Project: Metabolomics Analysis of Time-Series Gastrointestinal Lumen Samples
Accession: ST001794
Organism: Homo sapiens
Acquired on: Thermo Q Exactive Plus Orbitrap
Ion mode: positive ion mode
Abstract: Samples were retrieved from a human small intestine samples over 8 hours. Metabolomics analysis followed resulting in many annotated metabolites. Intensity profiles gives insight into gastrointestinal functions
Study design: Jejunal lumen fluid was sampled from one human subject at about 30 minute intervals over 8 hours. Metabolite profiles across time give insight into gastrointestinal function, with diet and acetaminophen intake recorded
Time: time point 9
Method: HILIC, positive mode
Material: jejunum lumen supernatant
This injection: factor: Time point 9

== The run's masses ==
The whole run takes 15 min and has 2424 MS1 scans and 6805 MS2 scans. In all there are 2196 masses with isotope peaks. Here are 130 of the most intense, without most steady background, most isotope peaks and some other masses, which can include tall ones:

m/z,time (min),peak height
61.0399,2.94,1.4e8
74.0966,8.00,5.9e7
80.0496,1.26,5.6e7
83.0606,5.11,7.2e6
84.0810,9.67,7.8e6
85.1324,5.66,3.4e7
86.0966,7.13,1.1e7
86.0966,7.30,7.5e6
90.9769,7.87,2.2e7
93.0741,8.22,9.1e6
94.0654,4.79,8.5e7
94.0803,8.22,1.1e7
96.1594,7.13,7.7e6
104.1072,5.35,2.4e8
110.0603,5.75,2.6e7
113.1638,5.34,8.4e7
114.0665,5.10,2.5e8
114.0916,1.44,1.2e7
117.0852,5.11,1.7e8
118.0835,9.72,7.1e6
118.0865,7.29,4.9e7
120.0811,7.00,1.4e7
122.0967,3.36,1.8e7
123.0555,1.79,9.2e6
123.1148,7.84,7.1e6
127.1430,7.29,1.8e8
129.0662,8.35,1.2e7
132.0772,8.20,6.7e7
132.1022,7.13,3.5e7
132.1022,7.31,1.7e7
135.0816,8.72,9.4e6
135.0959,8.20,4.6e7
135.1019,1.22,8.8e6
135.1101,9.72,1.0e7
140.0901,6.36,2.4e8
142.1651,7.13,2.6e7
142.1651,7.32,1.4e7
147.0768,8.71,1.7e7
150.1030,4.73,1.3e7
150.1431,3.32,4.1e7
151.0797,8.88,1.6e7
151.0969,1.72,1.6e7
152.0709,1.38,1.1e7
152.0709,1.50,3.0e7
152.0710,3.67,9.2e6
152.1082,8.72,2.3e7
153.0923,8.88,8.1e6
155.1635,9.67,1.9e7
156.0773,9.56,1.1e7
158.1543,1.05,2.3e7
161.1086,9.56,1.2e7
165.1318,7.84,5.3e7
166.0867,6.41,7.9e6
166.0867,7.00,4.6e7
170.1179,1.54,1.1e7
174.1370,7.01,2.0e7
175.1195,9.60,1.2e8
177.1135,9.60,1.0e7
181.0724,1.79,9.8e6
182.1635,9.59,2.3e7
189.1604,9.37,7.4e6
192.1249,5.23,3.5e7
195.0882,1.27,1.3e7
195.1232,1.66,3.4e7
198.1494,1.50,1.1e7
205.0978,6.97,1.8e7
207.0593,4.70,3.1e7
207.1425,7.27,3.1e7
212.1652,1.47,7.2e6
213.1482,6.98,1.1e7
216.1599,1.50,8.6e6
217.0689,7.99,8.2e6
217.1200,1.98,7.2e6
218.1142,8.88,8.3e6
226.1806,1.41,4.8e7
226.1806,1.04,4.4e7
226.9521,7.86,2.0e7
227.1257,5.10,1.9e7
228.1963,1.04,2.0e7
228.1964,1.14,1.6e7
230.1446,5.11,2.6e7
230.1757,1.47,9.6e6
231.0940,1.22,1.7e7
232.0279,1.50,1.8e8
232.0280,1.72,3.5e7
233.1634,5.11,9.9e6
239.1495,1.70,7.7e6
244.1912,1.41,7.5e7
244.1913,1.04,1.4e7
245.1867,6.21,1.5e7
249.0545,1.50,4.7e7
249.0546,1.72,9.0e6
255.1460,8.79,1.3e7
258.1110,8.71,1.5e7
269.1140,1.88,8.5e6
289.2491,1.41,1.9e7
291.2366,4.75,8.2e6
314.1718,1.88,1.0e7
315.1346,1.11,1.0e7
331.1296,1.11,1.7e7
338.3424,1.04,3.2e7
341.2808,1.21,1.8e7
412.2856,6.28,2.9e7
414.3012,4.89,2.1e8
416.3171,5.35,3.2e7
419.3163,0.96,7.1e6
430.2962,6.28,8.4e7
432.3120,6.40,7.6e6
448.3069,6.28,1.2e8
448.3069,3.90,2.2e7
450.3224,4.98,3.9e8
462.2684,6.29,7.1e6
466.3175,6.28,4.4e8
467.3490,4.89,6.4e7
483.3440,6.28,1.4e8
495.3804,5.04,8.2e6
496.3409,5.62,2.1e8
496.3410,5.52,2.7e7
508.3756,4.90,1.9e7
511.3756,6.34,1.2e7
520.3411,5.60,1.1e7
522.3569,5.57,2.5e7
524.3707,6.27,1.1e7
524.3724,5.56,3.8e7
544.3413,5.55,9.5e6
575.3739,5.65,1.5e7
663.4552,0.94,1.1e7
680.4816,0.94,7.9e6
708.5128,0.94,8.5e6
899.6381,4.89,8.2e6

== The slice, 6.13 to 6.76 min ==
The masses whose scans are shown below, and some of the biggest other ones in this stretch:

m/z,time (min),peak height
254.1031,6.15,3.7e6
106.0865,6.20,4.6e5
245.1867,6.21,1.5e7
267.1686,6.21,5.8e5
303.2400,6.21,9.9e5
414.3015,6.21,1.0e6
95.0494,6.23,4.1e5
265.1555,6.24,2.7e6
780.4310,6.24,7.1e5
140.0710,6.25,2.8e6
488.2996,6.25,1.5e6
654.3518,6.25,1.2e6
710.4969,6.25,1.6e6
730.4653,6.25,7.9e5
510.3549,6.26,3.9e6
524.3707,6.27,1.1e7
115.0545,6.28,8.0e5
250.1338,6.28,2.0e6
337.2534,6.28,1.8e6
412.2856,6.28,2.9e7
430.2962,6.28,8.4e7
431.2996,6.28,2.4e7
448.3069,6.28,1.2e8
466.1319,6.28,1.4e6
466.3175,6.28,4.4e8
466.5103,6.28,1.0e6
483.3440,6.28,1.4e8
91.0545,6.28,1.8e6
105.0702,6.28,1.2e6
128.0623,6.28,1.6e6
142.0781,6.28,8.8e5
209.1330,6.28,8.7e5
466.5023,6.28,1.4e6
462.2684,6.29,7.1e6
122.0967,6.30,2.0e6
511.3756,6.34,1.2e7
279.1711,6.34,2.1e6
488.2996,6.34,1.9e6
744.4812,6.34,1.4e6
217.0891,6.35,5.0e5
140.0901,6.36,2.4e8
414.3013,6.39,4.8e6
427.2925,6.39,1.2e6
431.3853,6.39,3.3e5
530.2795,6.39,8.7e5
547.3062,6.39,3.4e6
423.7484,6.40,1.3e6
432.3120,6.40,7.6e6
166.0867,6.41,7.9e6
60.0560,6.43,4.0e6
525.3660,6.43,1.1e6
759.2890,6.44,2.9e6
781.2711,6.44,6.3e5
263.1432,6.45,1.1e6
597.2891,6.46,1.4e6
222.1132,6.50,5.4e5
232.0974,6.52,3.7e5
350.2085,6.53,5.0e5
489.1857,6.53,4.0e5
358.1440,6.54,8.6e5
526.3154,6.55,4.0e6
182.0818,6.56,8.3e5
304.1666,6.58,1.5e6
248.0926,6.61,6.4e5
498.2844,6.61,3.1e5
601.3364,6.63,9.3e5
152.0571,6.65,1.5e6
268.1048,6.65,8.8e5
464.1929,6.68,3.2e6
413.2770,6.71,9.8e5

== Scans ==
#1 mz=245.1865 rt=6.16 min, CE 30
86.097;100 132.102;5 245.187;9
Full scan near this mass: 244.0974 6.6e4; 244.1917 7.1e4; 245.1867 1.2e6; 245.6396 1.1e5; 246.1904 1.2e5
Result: Tentatively Leucylleucine, CC(C)CC(N)C(=O)NC(CC(C)C)C(=O)O or a related isomer (C12H24N2O3, [M+H]+). Confidence 0.53. Likely class: Carboxylic acids and derivatives.
Fragment ions:
  245.187 C12H25N2O3+ precursor
  132.102 C6H14NO2+
  86.097 C5H12N+

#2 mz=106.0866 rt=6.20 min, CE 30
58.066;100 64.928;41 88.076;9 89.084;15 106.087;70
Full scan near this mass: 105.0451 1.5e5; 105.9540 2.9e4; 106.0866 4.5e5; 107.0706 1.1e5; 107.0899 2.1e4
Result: C4H12NO2+; most likely C4H11NO2 as [M+H]+. No structure assigned. Confidence 0.90.
Fragment ions:
  106.087 C4H12NO2+ precursor
  88.076 C4H10NO+ loss of H2O
  58.066 C3H8N+ loss of CH4O2
Ranked candidates for C4H11NO2 [M+H]+:
  2-hydroxy-N,N-dimethylethanamine oxide, C[N+](C)([O-])CCO, p=0.49
  not listed, p=0.51

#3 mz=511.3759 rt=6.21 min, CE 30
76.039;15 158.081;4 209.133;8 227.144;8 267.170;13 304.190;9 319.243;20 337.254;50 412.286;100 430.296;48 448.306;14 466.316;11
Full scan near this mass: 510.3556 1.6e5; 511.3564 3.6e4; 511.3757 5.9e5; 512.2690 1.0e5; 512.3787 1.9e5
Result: C28H51N2O6+; most likely C28H47NO6 as [M+NH4]+. No structure assigned. Confidence 0.83. Likely class: Steroids and steroid derivatives.
Fragment ions:
  466.316 C26H44NO6+ loss of C2H7N
  448.306 C26H42NO5+
  430.296 C26H40NO4+
  412.286 C26H38NO3+
  227.144 C16H19O+
  209.133 C16H17+
  158.081 C7H12NO3+
  76.039 C2H6NO2+

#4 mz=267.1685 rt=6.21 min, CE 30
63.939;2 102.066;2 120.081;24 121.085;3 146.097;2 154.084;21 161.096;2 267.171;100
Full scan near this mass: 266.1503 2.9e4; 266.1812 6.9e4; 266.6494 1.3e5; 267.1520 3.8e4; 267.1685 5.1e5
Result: Elutes with scan 1, and together they fit one molecule, C12H24N2O3, as [M+H]+ there and [M+Na]+ here. Without that clue: Fragments with one fitting formula: 102.066 C3H8N3O+. Ranked ion formulas (unconfirmed): C12H24N2NaO3+, score 0.29.

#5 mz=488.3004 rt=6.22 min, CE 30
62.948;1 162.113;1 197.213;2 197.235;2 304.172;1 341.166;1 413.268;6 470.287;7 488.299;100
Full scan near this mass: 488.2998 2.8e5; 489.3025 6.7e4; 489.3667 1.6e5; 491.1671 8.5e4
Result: Best ion formula, uncertain: C26H43NNaO6+.

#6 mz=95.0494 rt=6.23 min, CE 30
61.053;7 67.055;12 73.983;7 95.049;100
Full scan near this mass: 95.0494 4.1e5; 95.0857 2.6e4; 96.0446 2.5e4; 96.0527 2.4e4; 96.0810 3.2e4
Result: Best ion formula, uncertain: C6H7O+.

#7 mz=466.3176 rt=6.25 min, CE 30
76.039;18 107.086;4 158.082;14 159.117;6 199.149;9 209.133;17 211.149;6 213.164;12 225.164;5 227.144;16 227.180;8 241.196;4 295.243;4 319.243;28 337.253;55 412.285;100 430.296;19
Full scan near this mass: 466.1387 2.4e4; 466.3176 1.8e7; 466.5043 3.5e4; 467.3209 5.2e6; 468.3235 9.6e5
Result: Appears at about the same time as scan 5, and together they fit one molecule, C26H43NO6, as [M+Na]+ there and [M+H]+ here. C26H43NO6, seen as [M+H]+. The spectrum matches glycocholic acid, CC(CCC(=O)NCC(=O)O)C1CCC2C3C(O)CC4CC(O)CCC4(C)C3CC(O)C12C (MSI level 2). Class: Lipids and lipid-like molecules > Steroids and steroid derivatives.
Fragment ions:
  430.296 C26H40NO4+ loss of 2 H2O
  412.285 C26H38NO3+ loss of 3 H2O
  337.253 C24H33O+
  319.243 C24H31+
  241.196 C18H25+
  227.180 C17H23+
  227.144 C16H19O+
  225.164 C17H21+
  213.164 C16H21+
  211.149 C16H19+
  209.133 C16H17+
  199.149 C15H19+
  159.117 C12H15+
  158.082 C7H12NO3+ (*C(C)CCC(=O)NCC(=O)O)
  107.086 C8H11+
  76.039 C2H6NO2+

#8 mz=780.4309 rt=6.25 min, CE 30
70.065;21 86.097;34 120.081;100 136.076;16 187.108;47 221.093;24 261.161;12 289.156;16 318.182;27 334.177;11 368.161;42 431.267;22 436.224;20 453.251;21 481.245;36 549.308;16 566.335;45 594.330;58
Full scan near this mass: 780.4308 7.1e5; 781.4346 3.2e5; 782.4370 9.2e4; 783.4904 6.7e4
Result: C40H58N7O9+; most likely C40H57N7O9 as [M+H]+. No structure assigned. Confidence 0.89. Likely class: Polypeptides.
Fragment ions:
  594.330 C32H44N5O6+
  436.224 C25H30N3O4+
  368.161 C20H22N3O4+
  318.182 C17H24N3O3+
  289.156 C16H21N2O3+
  261.161 C15H21N2O2+
  221.093 C11H13N2O3+
  187.108 C8H15N2O3+
  136.076 C8H10NO+
  120.081 C8H10N+
  86.097 C5H12N+
  70.065 C4H8N+

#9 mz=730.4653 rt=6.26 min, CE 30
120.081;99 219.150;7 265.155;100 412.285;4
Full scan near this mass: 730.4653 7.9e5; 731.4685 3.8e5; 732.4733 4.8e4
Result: Fragments with one fitting formula: 120.081 C8H10N+. Ranked ion formulas (unconfirmed): C40H64N3O9+, score 0.46.

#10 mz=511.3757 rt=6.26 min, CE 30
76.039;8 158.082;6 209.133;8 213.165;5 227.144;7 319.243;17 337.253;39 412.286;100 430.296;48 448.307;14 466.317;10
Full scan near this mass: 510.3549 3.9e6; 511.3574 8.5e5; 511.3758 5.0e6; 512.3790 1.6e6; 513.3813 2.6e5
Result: C28H51N2O6+; most likely C28H47NO6 as [M+NH4]+. No structure assigned. Confidence 0.84. Likely class: Steroids and steroid derivatives.
Fragment ions:
  466.317 C26H44NO6+ loss of C2H7N
  448.307 C26H42NO5+
  430.296 C26H40NO4+
  412.286 C26H38NO3+
  227.144 C16H19O+
  213.165 C16H21+
  209.133 C16H17+
  158.082 C7H12NO3+
  76.039 C2H6NO2+

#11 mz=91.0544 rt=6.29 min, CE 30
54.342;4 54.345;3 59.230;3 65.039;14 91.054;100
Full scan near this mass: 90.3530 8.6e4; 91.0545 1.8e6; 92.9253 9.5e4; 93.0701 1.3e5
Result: Composition C7H7+; not identified further. A better scan would help confirm this. Confidence 0.96.
Fragment ions:
  91.054 C7H7+ precursor
  65.039 C5H5+ loss of C2H2

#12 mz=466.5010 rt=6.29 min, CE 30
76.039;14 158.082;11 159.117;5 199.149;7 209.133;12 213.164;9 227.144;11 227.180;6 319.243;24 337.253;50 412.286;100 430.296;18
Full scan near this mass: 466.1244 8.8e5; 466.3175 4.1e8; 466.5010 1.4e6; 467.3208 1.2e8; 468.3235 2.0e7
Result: Fragments with one fitting formula: 158.082 C7H12NO3+, 76.039 C2H6NO2+. The spectrum may be mixed.

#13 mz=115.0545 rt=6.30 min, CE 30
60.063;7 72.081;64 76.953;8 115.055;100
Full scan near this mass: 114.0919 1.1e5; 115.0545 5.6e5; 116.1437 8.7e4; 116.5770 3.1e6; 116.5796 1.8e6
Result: Best ion formula, uncertain: C9H7+. Possibly formed in the source.

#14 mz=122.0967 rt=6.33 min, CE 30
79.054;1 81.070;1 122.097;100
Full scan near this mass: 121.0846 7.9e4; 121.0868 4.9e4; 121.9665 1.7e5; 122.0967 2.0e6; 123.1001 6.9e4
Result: Composition C8H12N+; not identified further. A better scan would help confirm this. Confidence 0.98.
Fragment ions:
  122.097 C8H12N+ precursor
  81.070 C6H9+ loss of C2H3N
  79.054 C6H7+ loss of C2H5N

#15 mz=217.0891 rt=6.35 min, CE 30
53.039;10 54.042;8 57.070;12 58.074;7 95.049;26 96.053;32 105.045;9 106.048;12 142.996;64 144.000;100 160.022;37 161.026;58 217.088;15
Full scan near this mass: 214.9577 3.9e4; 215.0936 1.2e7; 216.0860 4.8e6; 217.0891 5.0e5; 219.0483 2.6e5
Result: Reads as magnesium adduct ion (MgC4H16N3O4Na+). Confidence 0.55.

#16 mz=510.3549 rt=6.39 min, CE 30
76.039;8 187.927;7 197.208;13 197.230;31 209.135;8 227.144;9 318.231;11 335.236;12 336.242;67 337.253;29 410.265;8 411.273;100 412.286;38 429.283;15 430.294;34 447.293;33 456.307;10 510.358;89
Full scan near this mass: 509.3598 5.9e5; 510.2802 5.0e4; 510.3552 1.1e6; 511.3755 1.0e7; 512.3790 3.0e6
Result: Fragments with one fitting formula: 76.039 C2H6NO2+. Ranked ion formulas (unconfirmed): C27H48N3O6+, score 0.20.

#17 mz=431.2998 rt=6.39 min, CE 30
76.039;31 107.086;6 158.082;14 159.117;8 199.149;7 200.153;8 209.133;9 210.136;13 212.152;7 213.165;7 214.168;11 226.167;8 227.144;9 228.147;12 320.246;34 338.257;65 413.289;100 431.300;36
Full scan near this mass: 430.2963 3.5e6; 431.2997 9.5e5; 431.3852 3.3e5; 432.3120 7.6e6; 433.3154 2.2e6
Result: Best ion formula, uncertain: C26H40NO4+. The selected precursor is its M+1 isotope peak.

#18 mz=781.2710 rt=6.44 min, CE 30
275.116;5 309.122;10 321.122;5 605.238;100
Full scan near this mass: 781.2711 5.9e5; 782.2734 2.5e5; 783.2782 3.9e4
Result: Best ion formula, uncertain: C39H42N4NaO12+. Confidence 0.76. Likely class: Tetrapyrroles and derivatives. Another ion of the same compound would help confirm this.
Fragment ions:
  605.238 C33H34N4NaO6+
  321.122 C17H18N2NaO3+
  309.122 C16H18N2NaO3+
  275.116 C16H16N2NaO+

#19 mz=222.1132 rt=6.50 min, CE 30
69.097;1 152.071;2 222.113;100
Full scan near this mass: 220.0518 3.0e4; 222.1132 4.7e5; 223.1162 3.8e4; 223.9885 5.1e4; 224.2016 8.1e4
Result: C12H16NO3+; most likely C12H15NO3 as [M+H]+. No structure assigned. A better scan would help confirm this. Confidence 0.83.
Fragment ions:
  222.113 C12H16NO3+ precursor
  152.071 C8H10NO2+ loss of C4H6O

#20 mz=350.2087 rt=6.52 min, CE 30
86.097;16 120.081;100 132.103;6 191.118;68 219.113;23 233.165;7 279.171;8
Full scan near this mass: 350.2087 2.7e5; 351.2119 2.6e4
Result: C18H28N3O4+; most likely C18H27N3O4 as [M+H]+. No structure assigned. Confidence 0.98.
Fragment ions:
  279.171 C15H23N2O3+ loss of C3H5NO
  233.165 C14H21N2O+
  219.113 C12H15N2O2+
  191.118 C11H15N2O+
  132.103 C6H14NO2+
  120.081 C8H10N+
  86.097 C5H12N+
Ranked candidates for C18H27N3O4 [M+H]+:
  Ala-Phe-Leu, CC(C)CC(NC(=O)C(Cc1ccccc1)NC(=O)C(C)N)C(=O)O, p=0.16
  Ala-Phe-Ile, CCC(C)C(NC(=O)C(Cc1ccccc1)NC(=O)C(C)N)C(=O)O, p=0.12
  not listed, p=0.72

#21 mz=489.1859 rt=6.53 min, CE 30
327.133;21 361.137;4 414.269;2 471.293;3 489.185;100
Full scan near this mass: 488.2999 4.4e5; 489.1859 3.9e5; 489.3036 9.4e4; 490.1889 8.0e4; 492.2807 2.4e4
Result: Precursor loses C6H10O5 to 327.133. Ranked ion formulas (unconfirmed): C22H30N2NaO9+, score 0.68. Top candidate: [M+Na]+ of C22H30N2O9. Assuming C22H30N2NaO9+: peaks explained: 361.137 C16H22N2NaO6+, 327.133 C16H20N2NaO4+.

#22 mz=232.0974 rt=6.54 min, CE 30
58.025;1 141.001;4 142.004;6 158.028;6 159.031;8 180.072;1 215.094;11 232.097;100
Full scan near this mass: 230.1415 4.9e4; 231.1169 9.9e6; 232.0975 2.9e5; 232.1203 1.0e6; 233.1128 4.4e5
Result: Best ion formula, uncertain: C13H14NO3+. Possibly formed in the source. The spectrum may be mixed.

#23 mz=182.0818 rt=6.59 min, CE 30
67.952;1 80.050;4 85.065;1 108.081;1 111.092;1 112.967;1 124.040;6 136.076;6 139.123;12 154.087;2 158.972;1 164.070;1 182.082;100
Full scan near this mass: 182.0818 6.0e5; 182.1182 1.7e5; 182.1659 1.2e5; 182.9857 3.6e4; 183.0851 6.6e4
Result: Composition C9H12NO3+; not identified further. Confidence 0.99.
Fragment ions:
  182.082 C9H12NO3+ precursor
  164.070 C9H10NO2+ loss of H2O
  154.087 C8H12NO2+ loss of CO
  136.076 C8H10NO+ loss of CH2O2
  124.040 C6H6NO2+ loss of C3H6O
  108.081 C7H10N+ loss of C2H2O3
  85.065 C5H9O+ loss of C4H3NO2
  80.050 C5H6N+

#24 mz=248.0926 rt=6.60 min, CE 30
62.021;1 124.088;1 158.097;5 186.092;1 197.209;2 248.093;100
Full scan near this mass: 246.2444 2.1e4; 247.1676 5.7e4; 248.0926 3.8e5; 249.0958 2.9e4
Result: Fragments with one fitting formula: 158.097 C11H12N+, 124.088 C6H10N3+.

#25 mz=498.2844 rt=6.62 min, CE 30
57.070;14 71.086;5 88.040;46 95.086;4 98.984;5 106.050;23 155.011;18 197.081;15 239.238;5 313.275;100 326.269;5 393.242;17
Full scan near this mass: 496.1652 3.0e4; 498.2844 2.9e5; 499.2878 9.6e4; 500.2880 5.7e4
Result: A weak lead: LPS 16:0, C22H44NO9P, [M+H]+. Confidence 0.59.
Fragment ions:
  393.242 C19H38O6P+
  326.269 C19H36NO3+
  313.275 C19H37O3+
  239.238 C16H31O+
  197.081 C10H13O4+
  155.011 C3H8O5P+
  106.050 C3H8NO3+
  98.984 H4O4P+
  95.086 C7H11+
  88.040 C3H6NO2+
  71.086 C5H11+
  57.070 C4H9+

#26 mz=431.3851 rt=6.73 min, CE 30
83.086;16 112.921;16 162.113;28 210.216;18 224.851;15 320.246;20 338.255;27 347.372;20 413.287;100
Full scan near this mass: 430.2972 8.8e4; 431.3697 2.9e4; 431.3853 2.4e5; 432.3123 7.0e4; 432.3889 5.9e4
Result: Fragments with one fitting formula: 162.113 C7H16NO3+, 83.086 C6H11+.

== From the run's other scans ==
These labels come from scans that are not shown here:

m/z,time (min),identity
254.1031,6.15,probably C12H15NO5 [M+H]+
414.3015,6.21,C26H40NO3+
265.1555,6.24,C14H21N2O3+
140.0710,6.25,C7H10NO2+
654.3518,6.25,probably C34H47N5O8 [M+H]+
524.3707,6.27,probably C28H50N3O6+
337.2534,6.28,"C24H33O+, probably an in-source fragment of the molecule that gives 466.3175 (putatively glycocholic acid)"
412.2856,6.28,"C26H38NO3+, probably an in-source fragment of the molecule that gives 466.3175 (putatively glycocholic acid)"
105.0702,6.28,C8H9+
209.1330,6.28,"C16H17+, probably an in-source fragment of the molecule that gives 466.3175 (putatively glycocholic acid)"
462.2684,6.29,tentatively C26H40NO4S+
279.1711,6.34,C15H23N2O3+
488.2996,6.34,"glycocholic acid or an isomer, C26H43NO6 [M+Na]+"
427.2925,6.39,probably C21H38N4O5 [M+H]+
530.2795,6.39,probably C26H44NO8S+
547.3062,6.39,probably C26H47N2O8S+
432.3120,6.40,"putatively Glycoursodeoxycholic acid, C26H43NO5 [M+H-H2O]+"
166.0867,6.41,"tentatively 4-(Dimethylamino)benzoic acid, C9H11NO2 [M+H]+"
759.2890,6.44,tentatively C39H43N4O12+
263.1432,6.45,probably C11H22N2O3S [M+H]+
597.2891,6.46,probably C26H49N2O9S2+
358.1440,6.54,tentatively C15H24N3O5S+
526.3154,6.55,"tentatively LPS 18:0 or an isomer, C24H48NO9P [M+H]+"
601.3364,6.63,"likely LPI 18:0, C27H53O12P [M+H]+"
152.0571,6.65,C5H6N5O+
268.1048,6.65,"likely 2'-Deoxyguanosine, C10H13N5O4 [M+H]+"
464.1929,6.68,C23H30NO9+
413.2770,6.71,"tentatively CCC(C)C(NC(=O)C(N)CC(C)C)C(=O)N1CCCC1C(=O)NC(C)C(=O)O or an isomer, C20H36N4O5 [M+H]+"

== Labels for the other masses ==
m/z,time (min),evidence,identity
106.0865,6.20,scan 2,probably C4H11NO2 [M+H]+
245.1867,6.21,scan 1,"tentatively Leucylleucine or an isomer, C12H24N2O3 [M+H]+"
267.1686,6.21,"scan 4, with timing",probably [M+Na]+ of the molecule that gives 245.1867 (tentatively Leucylleucine or an isomer)
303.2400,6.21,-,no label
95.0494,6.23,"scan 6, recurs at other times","tentatively C6H7O+ (perhaps background, or a peak's tail)"
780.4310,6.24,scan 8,probably C40H57N7O9 [M+H]+
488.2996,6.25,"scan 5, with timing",probably [M+Na]+ of the molecule that gives 466.3175 (putatively glycocholic acid)
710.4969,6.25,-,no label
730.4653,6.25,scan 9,no label
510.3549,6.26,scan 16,no label
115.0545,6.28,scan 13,tentatively C9H7+
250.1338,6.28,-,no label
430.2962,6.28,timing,probably [M+H-2H2O]+ of the molecule that gives 466.3175 (putatively glycocholic acid)
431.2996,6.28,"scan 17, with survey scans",probably an isotope peak of 430.2962
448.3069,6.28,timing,probably [M+H-H2O]+ of the molecule that gives 466.3175 (putatively glycocholic acid)
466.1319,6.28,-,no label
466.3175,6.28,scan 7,"putatively glycocholic acid, C26H43NO6 [M+H]+"
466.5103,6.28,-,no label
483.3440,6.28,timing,probably [M+NH4]+ of the molecule that gives 466.3175 (putatively glycocholic acid)
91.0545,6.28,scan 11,probably C7H7+
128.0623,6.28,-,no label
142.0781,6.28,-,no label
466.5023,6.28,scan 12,no label
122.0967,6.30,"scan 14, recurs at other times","probably C8H12N+ (perhaps background, or a peak's tail)"
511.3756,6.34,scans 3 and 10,probably C28H47NO6 [M+NH4]+
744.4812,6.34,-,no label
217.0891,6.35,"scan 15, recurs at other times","probably a magnesium adduct ion (perhaps background, or a peak's tail)"
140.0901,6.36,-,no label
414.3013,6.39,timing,probably [M+H-2H2O]+ of the molecule that gives 432.3120 (putatively Glycoursodeoxycholic acid)
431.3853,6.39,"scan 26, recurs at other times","no label (perhaps background, or a peak's tail)"
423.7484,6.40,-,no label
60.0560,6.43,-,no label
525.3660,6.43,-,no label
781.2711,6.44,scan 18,tentatively C39H42N4NaO12+
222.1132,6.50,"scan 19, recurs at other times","probably C12H15NO3 [M+H]+ (perhaps background, or a peak's tail)"
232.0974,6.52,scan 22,tentatively C13H14NO3+ (the spectrum may be mixed)
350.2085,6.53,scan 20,probably C18H27N3O4 [M+H]+
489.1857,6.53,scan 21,no label
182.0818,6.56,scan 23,C9H12NO3+
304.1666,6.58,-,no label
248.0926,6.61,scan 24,no label
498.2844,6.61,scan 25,"tentatively LPS 16:0, C22H44NO9P [M+H]+"

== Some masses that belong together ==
- At 6.21 min, 2 masses probably come from one molecule, tentatively Leucylleucine or an isomer (C12H24N2O3): 245.1867 [M+H]+ and 267.1686 [M+Na]+.
- At 6.28 min, 8 masses probably come from one molecule, putatively glycocholic acid (C26H43NO6): 466.3175 [M+H]+, 488.2996 [M+Na]+, 483.3440 [M+NH4]+, 448.3069 [M+H-H2O]+, 430.2962 [M+H-2H2O]+, 209.1330 fragment, 337.2534 fragment and 412.2856 fragment.
- At 6.40 min, 2 masses probably come from one molecule, putatively Glycoursodeoxycholic acid (C26H43NO5): 432.3120 [M+H-H2O]+ and 414.3013 [M+H-2H2O]+.